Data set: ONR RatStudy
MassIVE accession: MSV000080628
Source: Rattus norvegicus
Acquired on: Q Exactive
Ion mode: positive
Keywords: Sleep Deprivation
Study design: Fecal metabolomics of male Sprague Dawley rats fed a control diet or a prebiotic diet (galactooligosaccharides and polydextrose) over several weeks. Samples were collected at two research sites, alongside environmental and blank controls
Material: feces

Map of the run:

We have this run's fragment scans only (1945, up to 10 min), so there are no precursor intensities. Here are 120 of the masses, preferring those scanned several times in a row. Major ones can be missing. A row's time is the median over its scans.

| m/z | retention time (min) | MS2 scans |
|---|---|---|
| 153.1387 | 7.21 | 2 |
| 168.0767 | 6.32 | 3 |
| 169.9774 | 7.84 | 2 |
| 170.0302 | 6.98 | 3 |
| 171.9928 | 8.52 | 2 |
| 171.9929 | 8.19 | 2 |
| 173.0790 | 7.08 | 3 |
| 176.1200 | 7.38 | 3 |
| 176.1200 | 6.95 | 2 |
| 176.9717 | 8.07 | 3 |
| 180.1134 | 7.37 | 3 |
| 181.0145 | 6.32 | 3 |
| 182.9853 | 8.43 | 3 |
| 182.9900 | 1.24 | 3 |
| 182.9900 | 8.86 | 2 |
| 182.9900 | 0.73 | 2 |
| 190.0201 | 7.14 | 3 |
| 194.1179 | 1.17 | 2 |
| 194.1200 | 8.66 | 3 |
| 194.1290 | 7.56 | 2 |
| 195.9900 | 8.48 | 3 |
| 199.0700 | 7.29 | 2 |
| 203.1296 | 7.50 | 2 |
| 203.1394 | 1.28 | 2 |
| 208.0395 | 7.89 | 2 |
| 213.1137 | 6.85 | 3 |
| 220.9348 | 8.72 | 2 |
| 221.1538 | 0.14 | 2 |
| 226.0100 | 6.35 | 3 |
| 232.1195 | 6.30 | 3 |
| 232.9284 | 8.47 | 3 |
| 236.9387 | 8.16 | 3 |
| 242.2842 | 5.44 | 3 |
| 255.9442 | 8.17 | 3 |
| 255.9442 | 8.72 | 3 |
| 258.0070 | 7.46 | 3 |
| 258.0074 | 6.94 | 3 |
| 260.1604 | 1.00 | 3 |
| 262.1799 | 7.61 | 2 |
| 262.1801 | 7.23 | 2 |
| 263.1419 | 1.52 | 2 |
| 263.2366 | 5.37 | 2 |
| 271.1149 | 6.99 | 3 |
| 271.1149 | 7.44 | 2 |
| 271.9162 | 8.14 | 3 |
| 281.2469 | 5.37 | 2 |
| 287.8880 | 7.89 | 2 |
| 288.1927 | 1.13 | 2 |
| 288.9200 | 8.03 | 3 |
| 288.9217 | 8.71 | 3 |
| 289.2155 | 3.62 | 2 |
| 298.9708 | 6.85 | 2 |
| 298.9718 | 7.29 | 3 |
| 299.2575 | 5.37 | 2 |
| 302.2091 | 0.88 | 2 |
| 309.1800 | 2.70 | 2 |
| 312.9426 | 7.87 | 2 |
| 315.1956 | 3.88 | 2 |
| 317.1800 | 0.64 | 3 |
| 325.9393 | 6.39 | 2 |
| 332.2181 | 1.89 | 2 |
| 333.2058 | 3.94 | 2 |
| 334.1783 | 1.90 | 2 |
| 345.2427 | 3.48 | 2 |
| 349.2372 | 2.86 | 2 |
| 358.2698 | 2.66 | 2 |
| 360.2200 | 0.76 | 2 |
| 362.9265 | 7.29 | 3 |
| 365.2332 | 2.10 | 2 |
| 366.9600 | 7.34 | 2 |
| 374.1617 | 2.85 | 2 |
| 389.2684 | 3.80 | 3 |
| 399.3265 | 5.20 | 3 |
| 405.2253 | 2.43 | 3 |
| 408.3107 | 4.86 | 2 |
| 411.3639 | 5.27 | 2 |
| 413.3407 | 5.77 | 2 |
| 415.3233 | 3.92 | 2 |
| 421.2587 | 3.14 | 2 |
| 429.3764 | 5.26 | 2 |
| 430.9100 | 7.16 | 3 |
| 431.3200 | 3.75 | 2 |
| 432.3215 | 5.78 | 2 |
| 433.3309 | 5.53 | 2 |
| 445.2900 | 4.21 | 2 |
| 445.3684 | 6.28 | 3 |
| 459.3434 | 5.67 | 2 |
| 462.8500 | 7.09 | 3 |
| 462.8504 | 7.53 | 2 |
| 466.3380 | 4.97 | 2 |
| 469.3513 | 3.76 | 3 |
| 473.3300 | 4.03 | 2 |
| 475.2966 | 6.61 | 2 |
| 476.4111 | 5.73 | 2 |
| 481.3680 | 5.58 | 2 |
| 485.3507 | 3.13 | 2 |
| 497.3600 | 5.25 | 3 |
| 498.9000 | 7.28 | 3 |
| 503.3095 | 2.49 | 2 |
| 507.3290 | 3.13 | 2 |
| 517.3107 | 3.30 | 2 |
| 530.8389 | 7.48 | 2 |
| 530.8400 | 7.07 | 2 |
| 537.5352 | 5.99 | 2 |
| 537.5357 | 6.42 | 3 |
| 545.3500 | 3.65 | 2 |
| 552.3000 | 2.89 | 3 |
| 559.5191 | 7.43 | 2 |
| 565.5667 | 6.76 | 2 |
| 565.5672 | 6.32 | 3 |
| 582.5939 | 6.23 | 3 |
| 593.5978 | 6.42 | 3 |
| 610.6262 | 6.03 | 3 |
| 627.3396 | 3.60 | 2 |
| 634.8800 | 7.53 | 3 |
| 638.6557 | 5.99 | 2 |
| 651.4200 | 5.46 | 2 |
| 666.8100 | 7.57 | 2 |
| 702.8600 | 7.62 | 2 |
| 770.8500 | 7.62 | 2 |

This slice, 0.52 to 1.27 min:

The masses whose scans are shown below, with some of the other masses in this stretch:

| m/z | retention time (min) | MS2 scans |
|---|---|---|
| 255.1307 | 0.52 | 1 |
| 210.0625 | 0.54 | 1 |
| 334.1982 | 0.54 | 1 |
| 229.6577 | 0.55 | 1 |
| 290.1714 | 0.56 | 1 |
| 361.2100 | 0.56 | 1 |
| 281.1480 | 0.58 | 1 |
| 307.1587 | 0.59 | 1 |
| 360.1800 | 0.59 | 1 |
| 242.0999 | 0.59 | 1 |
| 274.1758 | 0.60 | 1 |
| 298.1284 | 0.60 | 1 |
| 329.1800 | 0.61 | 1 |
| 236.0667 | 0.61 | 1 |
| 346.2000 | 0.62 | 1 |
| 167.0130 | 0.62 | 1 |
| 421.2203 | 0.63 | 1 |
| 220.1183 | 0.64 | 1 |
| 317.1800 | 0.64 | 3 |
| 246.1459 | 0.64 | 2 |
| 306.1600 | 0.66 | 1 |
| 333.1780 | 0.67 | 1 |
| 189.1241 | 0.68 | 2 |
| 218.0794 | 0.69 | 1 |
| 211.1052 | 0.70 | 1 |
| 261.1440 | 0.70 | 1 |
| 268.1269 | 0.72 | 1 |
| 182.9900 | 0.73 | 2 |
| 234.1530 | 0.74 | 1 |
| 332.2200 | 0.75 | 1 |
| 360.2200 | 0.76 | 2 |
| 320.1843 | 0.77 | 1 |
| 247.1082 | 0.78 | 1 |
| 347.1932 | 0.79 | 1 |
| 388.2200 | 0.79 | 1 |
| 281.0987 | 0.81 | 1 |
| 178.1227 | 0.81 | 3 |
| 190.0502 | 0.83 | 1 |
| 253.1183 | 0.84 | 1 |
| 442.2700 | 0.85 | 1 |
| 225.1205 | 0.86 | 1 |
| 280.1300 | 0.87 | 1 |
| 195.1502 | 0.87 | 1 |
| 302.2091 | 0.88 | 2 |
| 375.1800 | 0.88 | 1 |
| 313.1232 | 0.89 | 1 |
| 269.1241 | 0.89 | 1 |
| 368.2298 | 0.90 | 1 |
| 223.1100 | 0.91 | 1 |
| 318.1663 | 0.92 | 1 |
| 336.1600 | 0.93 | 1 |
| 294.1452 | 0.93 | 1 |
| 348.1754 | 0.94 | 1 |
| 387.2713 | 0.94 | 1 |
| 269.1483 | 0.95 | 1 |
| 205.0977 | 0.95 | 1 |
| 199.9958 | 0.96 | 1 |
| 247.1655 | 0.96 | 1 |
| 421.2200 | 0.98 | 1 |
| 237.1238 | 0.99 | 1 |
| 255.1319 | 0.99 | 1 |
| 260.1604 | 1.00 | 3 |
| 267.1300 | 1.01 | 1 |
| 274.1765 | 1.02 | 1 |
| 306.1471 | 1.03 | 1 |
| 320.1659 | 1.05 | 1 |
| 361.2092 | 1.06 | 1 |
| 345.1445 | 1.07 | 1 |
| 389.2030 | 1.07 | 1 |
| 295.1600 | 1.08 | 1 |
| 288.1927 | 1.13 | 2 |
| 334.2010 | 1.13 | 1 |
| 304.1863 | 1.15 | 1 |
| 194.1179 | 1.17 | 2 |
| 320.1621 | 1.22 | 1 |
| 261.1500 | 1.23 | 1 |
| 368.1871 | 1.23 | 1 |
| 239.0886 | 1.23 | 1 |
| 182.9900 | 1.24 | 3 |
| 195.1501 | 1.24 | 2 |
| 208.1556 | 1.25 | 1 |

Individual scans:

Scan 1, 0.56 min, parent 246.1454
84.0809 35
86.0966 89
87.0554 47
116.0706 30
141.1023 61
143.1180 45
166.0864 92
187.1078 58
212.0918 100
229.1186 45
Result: Level 3: related to the [M+H]+ ion of aspartylleucine, CC(C)CC(NC(=O)C(N)CC(=O)O)C(=O)O, with +HN -O (-0.9840 Da). (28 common, 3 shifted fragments) Formula C10H19N3O4, [M+H]+. The formula is firmer than the structure.
Peak assignments: 84.0809 = C5H10N+ (loss of C5H10N2O4); 86.0966 = C5H12N+ (loss of C5H8N2O4); 87.0554 = C3H7N2O+ (loss of C7H13NO3); 116.0706 = C5H10NO2+ (loss of C5H10N2O2); 141.1023 = C7H13N2O+ (loss of C3H7NO3); 143.1180 = C7H15N2O+ (loss of C3H5NO3); 166.0864 = C9H12NO2+; 187.1078 = C8H15N2O3+ (loss of C2H5NO); 229.1186 = C10H17N2O4+ (loss of NH3)

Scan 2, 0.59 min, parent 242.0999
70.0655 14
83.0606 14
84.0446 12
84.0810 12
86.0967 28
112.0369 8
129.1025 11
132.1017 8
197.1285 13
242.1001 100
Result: [M+Na]+ of C9H17NO5, probably pantothenic acid, CC(C)(CO)C(O)C(=O)NCCC(=O)O. (p = 0.71).
Peak assignments: 70.0655 = C4H8N+ (loss of C5H9NaO5); 84.0446 = C4H6NO+ (loss of C5H11NaO4); 84.0810 = C5H10N+ (loss of C4H7NaO5); 86.0967 = C5H12N+ (loss of C4H5NaO5); 112.0369 = C3H7NNaO2+ (loss of C6H10O3); 132.1017 = C6H14NO2+ (loss of C3H3NaO3); 242.1001 = C9H17NNaO5+ precursor
Ranked candidates for C9H17NO5 [M+Na]+: pantothenic acid, CC(C)(CO)C(O)C(=O)NCCC(=O)O: 0.71; not listed: 0.29

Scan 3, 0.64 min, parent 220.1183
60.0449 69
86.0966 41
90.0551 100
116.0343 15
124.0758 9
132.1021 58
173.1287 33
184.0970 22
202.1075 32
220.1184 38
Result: Elutes with scan 2, and the two masses fit one molecule, C9H17NO5, as [M+Na]+ there and [M+H]+ here. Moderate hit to pantothenic acid, OCC(C)(C)C(O)C(=O)NCCC(=O)O; C9H17NO5 as [M+H]+. The formula is firmer than the structure.
Peak assignments: 86.0966 = C5H12N+ (loss of C4H6O5); 90.0551 = C3H8NO2+ (loss of C6H10O3); 116.0343 = C4H6NO3+ (loss of C5H12O2); 124.0758 = C7H10NO+; 184.0970 = C9H14NO3+ (loss of 2 H2O); 202.1075 = C9H16NO4+ (loss of H2O); 220.1184 = C9H18NO5+ precursor

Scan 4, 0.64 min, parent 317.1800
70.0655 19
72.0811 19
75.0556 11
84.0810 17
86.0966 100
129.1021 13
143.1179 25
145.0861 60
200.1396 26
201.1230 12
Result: Ion C13H25N4O5+, likely [M+H]+ of C13H24N4O5; structure open. (p = 0.97).
Peak assignments: 70.0655 = C4H8N+; 72.0811 = C4H10N+; 75.0556 = C2H7N2O+; 84.0810 = C5H10N+; 86.0966 = C5H12N+; 129.1021 = C6H13N2O+ (loss of C7H12N2O4); 143.1179 = C7H15N2O+ (loss of C6H10N2O4); 145.0861 = C7H13O3+ (loss of C6H12N4O2); 200.1396 = C9H18N3O2+ (loss of C4H7NO3); 201.1230 = C9H17N2O3+ (loss of C4H8N2O2)

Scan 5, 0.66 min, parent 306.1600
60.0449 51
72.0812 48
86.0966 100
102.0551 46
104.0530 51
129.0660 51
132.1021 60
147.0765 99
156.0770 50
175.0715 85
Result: By mass alone: 102.0551 C4H8NO2+, 86.0966 C5H12N+, 72.0812 C4H10N+, 60.0449 C2H6NO+. Often a marker: 86.0966 (leucine or isoleucine immonium); isomers are possible. No confident formula. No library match.

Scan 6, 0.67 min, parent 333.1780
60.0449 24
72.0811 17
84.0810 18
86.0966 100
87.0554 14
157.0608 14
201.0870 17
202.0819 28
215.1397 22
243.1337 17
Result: [M+H]+ of C13H24N4O6; a weak lead is Leu-Asn-Ser, CC(C)CC(N)C(=O)NC(CC(N)=O)C(=O)NC(CO)C(=O)O or something close to it. (p = 0.51).
Peak assignments: 60.0449 = C2H6NO+; 72.0811 = C4H10N+; 84.0810 = C5H10N+; 86.0966 = C5H12N+; 87.0554 = C3H7N2O+; 157.0608 = C6H9N2O3+ (loss of C7H16N2O3); 201.0870 = C8H13N2O4+ (loss of C5H12N2O2); 202.0819 = C7H12N3O4+ (loss of C6H13NO2); 215.1397 = C10H19N2O3+ (loss of C3H6N2O3); 243.1337 = C11H19N2O4+ (loss of C2H6N2O2)

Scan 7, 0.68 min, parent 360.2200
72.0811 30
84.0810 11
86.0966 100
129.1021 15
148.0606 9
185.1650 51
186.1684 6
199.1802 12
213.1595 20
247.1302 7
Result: By mass alone: 86.0966 C5H12N+, 84.0810 C5H10N+, 72.0811 C4H10N+. No confident formula. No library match.

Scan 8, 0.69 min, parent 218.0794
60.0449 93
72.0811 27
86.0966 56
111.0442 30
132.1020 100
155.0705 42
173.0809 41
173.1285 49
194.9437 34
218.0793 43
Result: Best ion formula, uncertain: C10H13NNaO3+. Another ion of the same compound would help confirm this.

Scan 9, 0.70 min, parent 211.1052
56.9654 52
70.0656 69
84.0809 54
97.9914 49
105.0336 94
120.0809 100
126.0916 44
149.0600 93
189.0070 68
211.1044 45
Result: Best ion formula, uncertain: C8H16N2NaO3+. (p = 0.51).
Peak assignments: 70.0656 = C4H8N+ (loss of C4H8NNaO3); 84.0809 = C5H10N+ (loss of C3H6NNaO3); 105.0336 = C7H5O+; 120.0809 = C8H10N+; 126.0916 = C7H12NO+ (loss of CH4NNaO2); 211.1044 = C8H16N2NaO3+ precursor

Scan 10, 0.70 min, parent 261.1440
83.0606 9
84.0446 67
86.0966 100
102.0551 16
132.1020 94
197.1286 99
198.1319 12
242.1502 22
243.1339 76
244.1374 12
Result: Ion C11H21N2O5+, likely [M+H]+ of C11H20N2O5; structure open. (p = 0.98). Likely class: Carboxylic acids and derivatives.
Peak assignments: 83.0606 = C4H7N2+ (loss of C7H14O5); 84.0446 = C4H6NO+ (loss of C7H15NO4); 86.0966 = C5H12N+ (loss of C6H9NO5); 102.0551 = C4H8NO2+ (loss of C7H13NO3); 132.1020 = C6H14NO2+ (loss of C5H7NO3); 197.1286 = C10H17N2O2+ (loss of CH2O2 + H2O); 243.1339 = C11H19N2O4+ (loss of H2O)
Ranked candidates for C11H20N2O5 [M+H]+: glutamylisoleucine, CCC(C)C(NC(=O)C(N)CCC(=O)O)C(=O)O: 0.43; Glu-Leu, CC(C)CC(NC(=O)C(N)CCC(=O)O)C(=O)O: 0.03; gamma-Glu-Ile, CCC(C)C(NC(=O)CCC(N)C(=O)O)C(=O)O: 0.03; not listed: 0.51

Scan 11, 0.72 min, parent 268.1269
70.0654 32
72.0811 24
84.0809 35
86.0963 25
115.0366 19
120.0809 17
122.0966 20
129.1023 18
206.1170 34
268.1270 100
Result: Appears at about the same time as scan 1, and together they fit one molecule, C10H19N3O4, as [M+H]+ there and [M+Na]+ here. The ion is then C10H19N3NaO4+.
Peak assignments: 70.0654 = C4H8N+ (loss of C6H11N2NaO4); 72.0811 = C4H10N+ (loss of C6H9N2NaO4); 84.0809 = C5H10N+ (loss of C5H9N2NaO4); 86.0963 = C5H12N+ (loss of C5H7N2NaO4); 115.0366 = C3H8NaO3+ (loss of C7H11N3O); 120.0809 = C8H10N+; 122.0966 = C8H12N+ (loss of C2H7N2NaO4); 129.1023 = C6H13N2O+ (loss of C4H6NNaO3); 268.1270 = C10H19N3NaO4+ precursor

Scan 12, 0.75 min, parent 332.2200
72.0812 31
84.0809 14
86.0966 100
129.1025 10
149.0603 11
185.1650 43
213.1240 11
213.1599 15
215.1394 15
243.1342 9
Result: Ion C15H30N3O5+, likely [M+H]+ of C15H29N3O5; structure open. (p = 0.96).
Peak assignments: 72.0812 = C4H10N+; 84.0809 = C5H10N+; 86.0966 = C5H12N+; 129.1025 = C6H13N2O+; 149.0603 = C9H9O2+; 185.1650 = C10H21N2O+ (loss of C5H9NO4); 213.1240 = C10H17N2O3+ (loss of C5H13NO2); 213.1599 = C11H21N2O2+ (loss of C4H9NO3); 215.1394 = C10H19N2O3+ (loss of C5H11NO2); 243.1342 = C11H19N2O4+ (loss of C4H11NO)
Ranked candidates for C15H29N3O5 [M+H]+: Leu-Val-Thr, CC(C)CC(N)C(=O)NC(C(=O)NC(C(=O)O)C(C)O)C(C)C: 0.09; Ile-Val-Thr, CCC(C)C(N)C(=O)NC(C(=O)NC(C(=O)O)C(C)O)C(C)C: 0.03; not listed: 0.88

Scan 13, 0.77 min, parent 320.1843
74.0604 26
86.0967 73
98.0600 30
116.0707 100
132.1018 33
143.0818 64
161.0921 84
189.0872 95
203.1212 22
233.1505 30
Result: Ion C13H26N3O6+, likely [M+H]+ of C13H25N3O6; structure open. A better scan would help confirm this. (p = 0.70).
Peak assignments: 74.0604 = C3H8NO+; 86.0967 = C5H12N+; 98.0600 = C5H8NO+; 116.0707 = C5H10NO2+; 132.1018 = C6H14NO2+ (loss of C7H12N2O4); 143.0818 = C6H11N2O2+ (loss of C7H15NO4); 161.0921 = C6H13N2O3+ (loss of C7H13NO3); 189.0872 = C7H13N2O4+ (loss of C6H13NO2); 233.1505 = C10H21N2O4+ (loss of C3H5NO2)
Ranked candidates for C13H25N3O6 [M+H]+: Ser-Thr-Ile, CCC(C)C(NC(=O)C(NC(=O)C(N)CO)C(C)O)C(=O)O: 0.07; Ser-Thr-Leu, CC(C)CC(NC(=O)C(NC(=O)C(N)CO)C(C)O)C(=O)O: 0.06; not listed: 0.87

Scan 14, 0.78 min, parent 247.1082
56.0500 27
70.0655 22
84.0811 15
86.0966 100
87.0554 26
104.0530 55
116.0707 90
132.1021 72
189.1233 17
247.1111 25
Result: Best ion formula, uncertain: C13H15N2O3+. A better scan would help confirm this.

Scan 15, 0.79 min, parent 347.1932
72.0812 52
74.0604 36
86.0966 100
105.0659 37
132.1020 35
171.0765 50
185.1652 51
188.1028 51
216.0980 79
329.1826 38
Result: [M+H]+ of C14H26N4O6; a weak lead is Ser-Gln-Ile, CCC(C)C(NC(=O)C(CCC(N)=O)NC(=O)C(N)CO)C(=O)O or something close to it. (p = 0.51). Likely class: Carboxylic acids and derivatives.
Peak assignments: 72.0812 = C4H10N+; 74.0604 = C3H8NO+; 86.0966 = C5H12N+; 105.0659 = C3H9N2O2+; 132.1020 = C6H14NO2+; 171.0765 = C7H11N2O3+ (loss of C7H16N2O3); 185.1652 = C10H21N2O+ (loss of C4H6N2O5); 188.1028 = C7H14N3O3+ (loss of C7H13NO3); 216.0980 = C8H14N3O4+ (loss of C6H13NO2); 329.1826 = C14H25N4O5+ (loss of H2O)
Ranked candidates for C14H26N4O6 [M+H]+: Ser-Gln-Ile, CCC(C)C(NC(=O)C(CCC(N)=O)NC(=O)C(N)CO)C(=O)O: 0.12; Gln-Ser-Ile, CCC(C)C(NC(=O)C(CO)NC(=O)C(N)CCC(N)=O)C(=O)O: 0.05; Ser-Gln-Leu, CC(C)CC(NC(=O)C(CCC(N)=O)NC(=O)C(N)CO)C(=O)O: 0.04; Gln-Ser-Leu, CC(C)CC(NC(=O)C(CO)NC(=O)C(N)CCC(N)=O)C(=O)O: 0.03; not listed: 0.76

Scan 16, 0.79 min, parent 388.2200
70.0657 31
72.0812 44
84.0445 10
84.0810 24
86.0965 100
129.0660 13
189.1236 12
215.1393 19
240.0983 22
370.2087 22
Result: Best ion formula, uncertain: C16H30N5O6+. (p = 0.56).
Peak assignments: 70.0657 = C4H8N+; 72.0812 = C4H10N+; 84.0445 = C4H6NO+; 84.0810 = C5H10N+; 86.0965 = C5H12N+; 129.0660 = C5H9N2O2+; 189.1236 = C8H17N2O3+ (loss of C8H13N3O3); 215.1393 = C10H19N2O3+ (loss of C6H11N3O3); 240.0983 = C10H14N3O4+ (loss of C6H16N2O2); 370.2087 = C16H28N5O5+ (loss of H2O)

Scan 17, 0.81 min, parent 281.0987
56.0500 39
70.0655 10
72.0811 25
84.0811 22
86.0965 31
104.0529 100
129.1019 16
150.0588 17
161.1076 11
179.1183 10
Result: Likely H-met-met-oh, CSCCC(N)C(=O)NC(CCSC)C(=O)O or a close isomer (C10H20N2O3S2, [M+H]+). (p = 0.72). Likely class: Carboxylic acids and derivatives.
Peak assignments: 56.0500 = C3H6N+; 70.0655 = C4H8N+; 72.0811 = C4H10N+; 84.0811 = C5H10N+ (loss of C5H11NO3S2); 86.0965 = C5H12N+ (loss of C5H9NO3S2); 104.0529 = C4H10NS+ (loss of C6H11NO3S); 129.1019 = C6H13N2O+ (loss of C4H8O2S2); 150.0588 = C5H12NO2S+ (loss of C5H9NOS); 161.1076 = C10H13N2+; 179.1183 = C10H15N2O+

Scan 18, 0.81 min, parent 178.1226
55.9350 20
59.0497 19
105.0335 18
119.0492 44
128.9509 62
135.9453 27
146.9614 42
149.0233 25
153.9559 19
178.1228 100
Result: Ion formula C11H16NO+; adduct and structure open. Much of the strong signal is not assigned to this ion.

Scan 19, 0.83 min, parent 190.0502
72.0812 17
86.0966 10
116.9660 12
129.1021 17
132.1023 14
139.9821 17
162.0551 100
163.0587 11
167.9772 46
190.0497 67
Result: [M+H]+ of C10H7NO3; a weak lead is Kynurenic acid, O=C(O)c1cc(=O)c2ccccc2[nH]1 or something close to it.

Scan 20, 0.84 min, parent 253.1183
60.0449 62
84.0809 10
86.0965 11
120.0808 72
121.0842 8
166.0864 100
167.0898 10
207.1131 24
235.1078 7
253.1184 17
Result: C12H16N2O4, seen as [M+H]+. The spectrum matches Ser-phe, NC(CO)C(=O)NC(Cc1ccccc1)C(=O)O (MSI level 2).
Peak assignments: 60.0449 = C2H6NO+ (loss of C10H11NO3); 84.0809 = C5H10N+ (loss of C7H7NO4); 86.0965 = C5H12N+ (loss of C7H5NO4); 120.0808 = C8H10N+ phenylalanine immonium; 166.0864 = C9H12NO2+ (*NC(Cc1ccccc1)C(=O)O); 207.1131 = C11H15N2O2+ (loss of CH2O2); 235.1078 = C12H15N2O3+ (loss of H2O); 253.1184 = C12H17N2O4+ precursor

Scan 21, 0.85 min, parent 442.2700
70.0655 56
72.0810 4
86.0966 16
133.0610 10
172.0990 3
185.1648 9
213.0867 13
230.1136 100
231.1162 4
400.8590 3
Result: Best ion formula, uncertain: C25H36N3O4+. The call may need more than this one scan. (p = 0.78).
Peak assignments: 70.0655 = C4H8N+; 86.0966 = C5H12N+; 133.0610 = C4H9N2O3+; 185.1648 = C10H21N2O+; 213.0867 = C9H13N2O4+; 230.1136 = C9H16N3O4+
Ranked candidates for C25H35N3O4 [M+H]+: O=C(CCc1ccccc1O)NCCCCNCCCNC(=O)CCc1ccccc1O (in silico): 0.10; not listed: 0.90

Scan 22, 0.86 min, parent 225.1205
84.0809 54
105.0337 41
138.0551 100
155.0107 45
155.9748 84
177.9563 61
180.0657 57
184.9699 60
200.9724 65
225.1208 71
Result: Best ion formula, uncertain: C9H18N2NaO3+. Another ion of the same compound would help confirm this.

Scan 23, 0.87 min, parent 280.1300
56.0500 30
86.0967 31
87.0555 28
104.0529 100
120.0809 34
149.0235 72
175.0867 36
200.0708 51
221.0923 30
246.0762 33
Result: asparaginyl-phenylalanine, NC(=O)CC(N)C(=O)NC(Cc1ccccc1)C(=O)O or a close isomer (C13H17N3O4, [M+H]+). (p = 0.92).
Peak assignments: 56.0500 = C3H6N+; 86.0967 = C5H12N+ (loss of C8H6N2O4); 87.0555 = C3H7N2O+ (loss of C10H11NO3); 120.0809 = C8H10N+ (loss of C5H8N2O4); 149.0235 = C8H5O3+ (loss of C5H13N3O); 175.0867 = C10H11N2O+ (loss of C3H7NO3); 200.0708 = C12H10NO2+; 221.0923 = C11H13N2O3+ (loss of C2H5NO)

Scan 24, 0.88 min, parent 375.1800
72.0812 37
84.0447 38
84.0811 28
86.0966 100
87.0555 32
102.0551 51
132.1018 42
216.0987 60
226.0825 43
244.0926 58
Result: By mass alone: 102.0551 C4H8NO2+, 87.0555 C3H7N2O+, 86.0966 C5H12N+, 84.0811 C5H10N+, 84.0447 C4H6NO+, 72.0812 C4H10N+. Often a marker: 86.0966 (leucine or isoleucine immonium), 84.0811 (lysine or pipecolate immonium), 84.0447 (glutamate or glutamine fragment); isomers are possible. No confident formula. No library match.

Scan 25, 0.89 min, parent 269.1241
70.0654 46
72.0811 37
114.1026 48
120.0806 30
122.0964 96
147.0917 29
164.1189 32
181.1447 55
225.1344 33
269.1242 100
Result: Precursor loses CO2 to 225.1344. By mass alone: 147.0917 C9H11N2+, 122.0964 C8H12N+, 120.0806 C8H10N+, 72.0811 C4H10N+, 70.0654 C4H8N+. Often a marker: 120.0806 (phenylalanine immonium), 70.0654 (proline immonium); isomers are possible. Tentative formulas, best first: C11H17N4O4+, score 0.38. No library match.

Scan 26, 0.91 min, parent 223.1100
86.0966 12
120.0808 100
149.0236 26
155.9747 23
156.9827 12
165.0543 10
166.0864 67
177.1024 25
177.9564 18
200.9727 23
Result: Likely Glycyl-phenylalanine, NCC(=O)NC(Cc1ccccc1)C(=O)O or a close isomer (C11H14N2O3, [M+H]+). (p = 0.84). Likely class: Carboxylic acids and derivatives.
Peak assignments: 86.0966 = C5H12N+ (loss of C6H3NO3); 120.0808 = C8H10N+ (loss of C3H5NO3); 149.0236 = C8H5O3+ (loss of C3H10N2); 165.0543 = C9H9O3+ (loss of C2H6N2); 166.0864 = C9H12NO2+ (loss of C2H3NO); 177.1024 = C10H13N2O+ (loss of CH2O2)

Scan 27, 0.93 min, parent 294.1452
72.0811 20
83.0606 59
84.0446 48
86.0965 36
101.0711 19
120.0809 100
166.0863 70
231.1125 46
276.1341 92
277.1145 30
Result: [M+H]+ of C14H19N3O4; a weak lead is Gln-Phe, NC(=O)CCC(N)C(=O)NC(Cc1ccccc1)C(=O)O or something close to it. (p = 0.68). Likely class: Carboxylic acids and derivatives.
Peak assignments: 72.0811 = C4H10N+; 83.0606 = C4H7N2+; 84.0446 = C4H6NO+; 86.0965 = C5H12N+; 101.0711 = C4H9N2O+ (loss of C10H11NO3); 120.0809 = C8H10N+ (loss of C6H10N2O4); 166.0863 = C9H12NO2+ (loss of C5H8N2O2); 231.1125 = C13H15N2O2+ (loss of CH5NO2); 276.1341 = C14H18N3O3+ (loss of H2O)

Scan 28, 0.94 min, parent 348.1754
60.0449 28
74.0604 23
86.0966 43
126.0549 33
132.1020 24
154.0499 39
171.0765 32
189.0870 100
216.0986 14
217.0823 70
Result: Ion C14H26N3O7+, likely [M+H]+ of C14H25N3O7; structure open. (p = 0.97).
Peak assignments: 60.0449 = C2H6NO+; 74.0604 = C3H8NO+; 86.0966 = C5H12N+; 126.0549 = C6H8NO2+; 132.1020 = C6H14NO2+; 154.0499 = C7H8NO3+ (loss of C7H18N2O4); 171.0765 = C7H11N2O3+ (loss of C7H15NO4); 189.0870 = C7H13N2O4+ (loss of C7H13NO3); 216.0986 = C8H14N3O4+ (loss of C6H12O3); 217.0823 = C8H13N2O5+ (loss of C6H13NO2)
Ranked candidates for C14H25N3O7 [M+H]+: Ser-Glu-Leu, CC(C)CC(NC(=O)C(CCC(=O)O)NC(=O)C(N)CO)C(=O)O: 0.24; Ser-Glu-Ile, CCC(C)C(NC(=O)C(CCC(=O)O)NC(=O)C(N)CO)C(=O)O: 0.07; not listed: 0.69

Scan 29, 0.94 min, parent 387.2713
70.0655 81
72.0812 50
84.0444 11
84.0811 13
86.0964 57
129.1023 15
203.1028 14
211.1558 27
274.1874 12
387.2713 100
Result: [M+H]+ of C17H34N6O4; a weak lead is isoleucylvalylarginine, CCC(C)C(N)C(=O)NC(C(=O)NC(CCCN=C(N)N)C(=O)O)C(C)C or something close to it. (p = 0.50). Likely class: Polypeptides.
Peak assignments: 70.0655 = C4H8N+; 72.0812 = C4H10N+; 84.0444 = C4H6NO+; 84.0811 = C5H10N+; 86.0964 = C5H12N+; 129.1023 = C6H13N2O+; 211.1558 = C10H19N4O+ (loss of C7H16N2O3); 274.1874 = C11H24N5O3+ (loss of C6H11NO); 387.2713 = C17H35N6O4+ precursor

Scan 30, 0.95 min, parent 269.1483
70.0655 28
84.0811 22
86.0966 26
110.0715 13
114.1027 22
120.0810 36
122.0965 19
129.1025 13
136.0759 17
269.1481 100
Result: Ion C11H22N2NaO4+, likely [M+Na]+ of C11H22N2O4; structure open. (p = 0.90). Likely class: Carboxylic acids and derivatives. Another ion of the same compound would help confirm this.
Peak assignments: 70.0655 = C4H8N+ (loss of C7H14NNaO4); 84.0811 = C5H10N+ (loss of C6H12NNaO4); 86.0966 = C5H12N+ (loss of C6H10NNaO4); 120.0810 = C8H10N+; 122.0965 = C8H12N+; 129.1025 = C6H13N2O+ (loss of C5H9NaO3); 136.0759 = C8H10NO+; 269.1481 = C11H22N2NaO4+ precursor

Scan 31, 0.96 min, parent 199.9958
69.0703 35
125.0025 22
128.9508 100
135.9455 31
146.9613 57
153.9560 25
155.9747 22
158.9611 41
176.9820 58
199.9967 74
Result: Reads as inorganic or metal-containing ion. (p = 0.80)

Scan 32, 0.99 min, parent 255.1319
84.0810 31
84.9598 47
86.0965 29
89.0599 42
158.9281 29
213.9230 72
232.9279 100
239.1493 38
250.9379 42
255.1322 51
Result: Ion C10H20N2NaO4+, likely [M+Na]+ of C10H20N2O4; structure open. Much of the strong signal is not assigned to this ion.

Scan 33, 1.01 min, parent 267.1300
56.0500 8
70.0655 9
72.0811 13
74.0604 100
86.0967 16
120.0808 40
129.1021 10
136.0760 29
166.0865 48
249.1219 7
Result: By mass alone: 86.0967 C5H12N+, 74.0604 C3H8NO+, 72.0811 C4H10N+, 70.0655 C4H8N+, 56.0500 C3H6N+. Often a marker: 86.0967 (leucine or isoleucine immonium); isomers are possible. No confident formula. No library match.

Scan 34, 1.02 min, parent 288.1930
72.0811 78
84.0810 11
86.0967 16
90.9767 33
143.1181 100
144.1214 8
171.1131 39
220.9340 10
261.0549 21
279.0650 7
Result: [M+H]+ of C13H25N3O4; a weak lead is Ala-Val-Val, CC(N)C(=O)NC(C(=O)NC(C(=O)O)C(C)C)C(C)C or something close to it. (p = 0.59).
Peak assignments: 72.0811 = C4H10N+; 84.0810 = C5H10N+; 86.0967 = C5H12N+; 143.1181 = C7H15N2O+ (loss of C6H11NO3); 171.1131 = C8H15N2O2+ (loss of C5H11NO2)

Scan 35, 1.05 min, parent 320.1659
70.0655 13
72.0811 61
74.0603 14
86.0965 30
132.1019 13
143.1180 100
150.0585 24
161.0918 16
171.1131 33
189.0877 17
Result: By mass alone: 161.0918 C6H13N2O3+, 86.0965 C5H12N+, 74.0603 C3H8NO+, 72.0811 C4H10N+, 70.0655 C4H8N+. Often a marker: 86.0965 (leucine or isoleucine immonium); isomers are possible. No confident formula. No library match.

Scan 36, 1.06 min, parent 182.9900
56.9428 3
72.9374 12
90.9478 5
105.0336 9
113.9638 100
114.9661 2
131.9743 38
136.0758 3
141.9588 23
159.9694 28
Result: Reads as inorganic or metal-containing ion. (p = 0.80)

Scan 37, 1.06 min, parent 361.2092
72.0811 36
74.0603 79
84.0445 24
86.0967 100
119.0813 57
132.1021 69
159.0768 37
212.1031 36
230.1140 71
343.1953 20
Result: Ion C15H29N4O6+, likely [M+H]+ of C15H28N4O6; structure open. (p = 0.97).
Peak assignments: 72.0811 = C4H10N+; 74.0603 = C3H8NO+; 84.0445 = C4H6NO+; 86.0967 = C5H12N+; 119.0813 = C4H11N2O2+; 132.1021 = C6H14NO2+; 159.0768 = C6H11N2O3+; 212.1031 = C9H14N3O3+ (loss of C6H15NO3); 230.1140 = C9H16N3O4+ (loss of C6H13NO2)
Ranked candidates for C15H28N4O6 [M+H]+: Thr-Gln-Leu, CC(C)CC(NC(=O)C(CCC(N)=O)NC(=O)C(N)C(C)O)C(=O)O: 0.17; Thr-Gln-Ile, CCC(C)C(NC(=O)C(CCC(N)=O)NC(=O)C(N)C(C)O)C(=O)O: 0.09; not listed: 0.74

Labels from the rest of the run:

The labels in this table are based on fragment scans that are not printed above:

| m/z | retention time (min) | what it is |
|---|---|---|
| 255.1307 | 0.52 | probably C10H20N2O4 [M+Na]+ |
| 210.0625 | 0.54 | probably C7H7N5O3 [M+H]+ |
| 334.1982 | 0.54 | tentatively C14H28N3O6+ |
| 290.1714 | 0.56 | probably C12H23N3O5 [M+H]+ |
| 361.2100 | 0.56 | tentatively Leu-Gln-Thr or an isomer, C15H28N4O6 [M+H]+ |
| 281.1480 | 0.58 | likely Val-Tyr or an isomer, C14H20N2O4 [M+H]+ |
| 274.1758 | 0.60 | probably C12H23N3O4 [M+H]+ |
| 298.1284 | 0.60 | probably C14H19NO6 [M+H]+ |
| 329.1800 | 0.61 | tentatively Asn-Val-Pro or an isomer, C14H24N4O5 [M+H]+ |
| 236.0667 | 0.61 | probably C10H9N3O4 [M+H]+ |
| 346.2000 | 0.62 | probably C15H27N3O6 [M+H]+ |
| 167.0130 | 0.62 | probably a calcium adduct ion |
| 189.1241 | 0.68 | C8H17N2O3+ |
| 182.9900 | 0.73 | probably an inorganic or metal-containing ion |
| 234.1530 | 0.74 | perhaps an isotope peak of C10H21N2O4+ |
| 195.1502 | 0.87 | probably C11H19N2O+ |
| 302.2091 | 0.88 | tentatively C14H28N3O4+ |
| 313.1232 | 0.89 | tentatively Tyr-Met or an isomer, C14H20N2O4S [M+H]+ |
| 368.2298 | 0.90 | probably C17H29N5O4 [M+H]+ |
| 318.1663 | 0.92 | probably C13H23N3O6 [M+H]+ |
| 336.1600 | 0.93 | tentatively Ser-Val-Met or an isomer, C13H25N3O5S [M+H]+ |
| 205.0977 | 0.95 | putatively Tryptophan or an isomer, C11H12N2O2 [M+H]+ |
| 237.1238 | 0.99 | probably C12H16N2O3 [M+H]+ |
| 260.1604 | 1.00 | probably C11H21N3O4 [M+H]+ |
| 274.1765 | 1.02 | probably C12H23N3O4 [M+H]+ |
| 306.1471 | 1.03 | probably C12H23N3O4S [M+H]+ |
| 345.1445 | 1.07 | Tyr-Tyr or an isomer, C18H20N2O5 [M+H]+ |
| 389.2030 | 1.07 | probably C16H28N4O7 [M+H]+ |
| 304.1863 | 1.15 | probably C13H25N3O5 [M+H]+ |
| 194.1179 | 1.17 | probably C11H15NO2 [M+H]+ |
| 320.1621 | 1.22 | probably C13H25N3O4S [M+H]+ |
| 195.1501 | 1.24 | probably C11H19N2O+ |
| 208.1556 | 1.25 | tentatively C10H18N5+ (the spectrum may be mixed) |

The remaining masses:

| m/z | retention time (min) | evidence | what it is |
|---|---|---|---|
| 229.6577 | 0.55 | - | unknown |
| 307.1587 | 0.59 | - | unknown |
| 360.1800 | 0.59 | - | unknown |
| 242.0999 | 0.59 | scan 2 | likely pantothenic acid, C9H17NO5 [M+Na]+ |
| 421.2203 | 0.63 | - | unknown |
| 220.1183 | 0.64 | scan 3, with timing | probably [M+H]+ of the molecule that gives 242.0999 (likely pantothenic acid) |
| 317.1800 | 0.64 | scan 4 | probably C13H24N4O5 [M+H]+ |
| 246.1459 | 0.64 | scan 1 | probably C10H19N3O4 [M+H]+ |
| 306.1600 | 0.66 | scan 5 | unknown |
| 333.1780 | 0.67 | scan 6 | tentatively Leu-Asn-Ser or an isomer, C13H24N4O6 [M+H]+ |
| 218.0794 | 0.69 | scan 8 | tentatively C10H13NNaO3+ |
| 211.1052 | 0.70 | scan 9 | tentatively C8H16N2NaO3+ |
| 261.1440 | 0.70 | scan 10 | probably C11H20N2O5 [M+H]+ |
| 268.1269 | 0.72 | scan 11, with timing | probably [M+Na]+ of the molecule that gives 246.1459 (C10H19N3O4) |
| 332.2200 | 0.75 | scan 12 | probably C15H29N3O5 [M+H]+ |
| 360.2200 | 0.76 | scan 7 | unknown |
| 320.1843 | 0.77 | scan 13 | probably C13H25N3O6 [M+H]+ |
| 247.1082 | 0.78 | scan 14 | tentatively C13H15N2O3+ |
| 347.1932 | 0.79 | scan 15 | tentatively Ser-Gln-Ile or an isomer, C14H26N4O6 [M+H]+ |
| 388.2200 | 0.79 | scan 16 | tentatively C16H30N5O6+ |
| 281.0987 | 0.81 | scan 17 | likely H-met-met-oh or an isomer, C10H20N2O3S2 [M+H]+ |
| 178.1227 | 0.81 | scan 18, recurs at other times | probably C11H16NO+ (the spectrum may be mixed) (perhaps background, or a peak's tail) |
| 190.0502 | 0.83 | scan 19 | tentatively Kynurenic acid or an isomer, C10H7NO3 [M+H]+ |
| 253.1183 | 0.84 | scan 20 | putatively Ser-phe, C12H16N2O4 [M+H]+ |
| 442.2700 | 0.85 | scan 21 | tentatively C25H36N3O4+ |
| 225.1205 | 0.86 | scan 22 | tentatively C9H18N2NaO3+ |
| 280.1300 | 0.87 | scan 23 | asparaginyl-phenylalanine or an isomer, C13H17N3O4 [M+H]+ |
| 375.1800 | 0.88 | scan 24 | unknown |
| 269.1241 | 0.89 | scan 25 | unknown |
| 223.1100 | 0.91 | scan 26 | likely Glycyl-phenylalanine or an isomer, C11H14N2O3 [M+H]+ |
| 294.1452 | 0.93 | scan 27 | tentatively Gln-Phe or an isomer, C14H19N3O4 [M+H]+ |
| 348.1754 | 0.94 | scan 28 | probably C14H25N3O7 [M+H]+ |
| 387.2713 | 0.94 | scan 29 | tentatively isoleucylvalylarginine or an isomer, C17H34N6O4 [M+H]+ |
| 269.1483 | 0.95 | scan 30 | probably C11H22N2O4 [M+Na]+ |
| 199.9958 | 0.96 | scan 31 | probably an inorganic or metal-containing ion |
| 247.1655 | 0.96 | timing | probably [M+H]+ of the molecule that gives 269.1483 (C11H22N2O4) |
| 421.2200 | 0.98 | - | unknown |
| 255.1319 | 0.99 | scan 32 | probably C10H20N2O4 [M+Na]+ (the spectrum may be mixed) |
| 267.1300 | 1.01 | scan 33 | unknown |
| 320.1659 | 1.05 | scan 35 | unknown |
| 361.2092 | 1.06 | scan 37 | probably C15H28N4O6 [M+H]+ |
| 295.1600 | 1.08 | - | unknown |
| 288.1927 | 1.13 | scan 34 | tentatively Ala-Val-Val or an isomer, C13H25N3O4 [M+H]+ |
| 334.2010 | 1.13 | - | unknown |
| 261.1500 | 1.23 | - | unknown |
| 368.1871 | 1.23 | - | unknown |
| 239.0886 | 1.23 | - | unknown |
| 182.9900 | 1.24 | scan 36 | probably an inorganic or metal-containing ion |

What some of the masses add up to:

- At 0.59 min, 2 masses probably come from one molecule, likely pantothenic acid (C9H17NO5): 242.0999 [M+Na]+ and 220.1183 [M+H]+.
- At 0.64 min, 2 masses probably come from one molecule, C10H19N3O4: 246.1459 [M+H]+ and 268.1269 [M+Na]+.
- At 0.95 min, 2 masses probably come from one molecule, C11H22N2O4: 269.1483 [M+Na]+ and 247.1655 [M+H]+.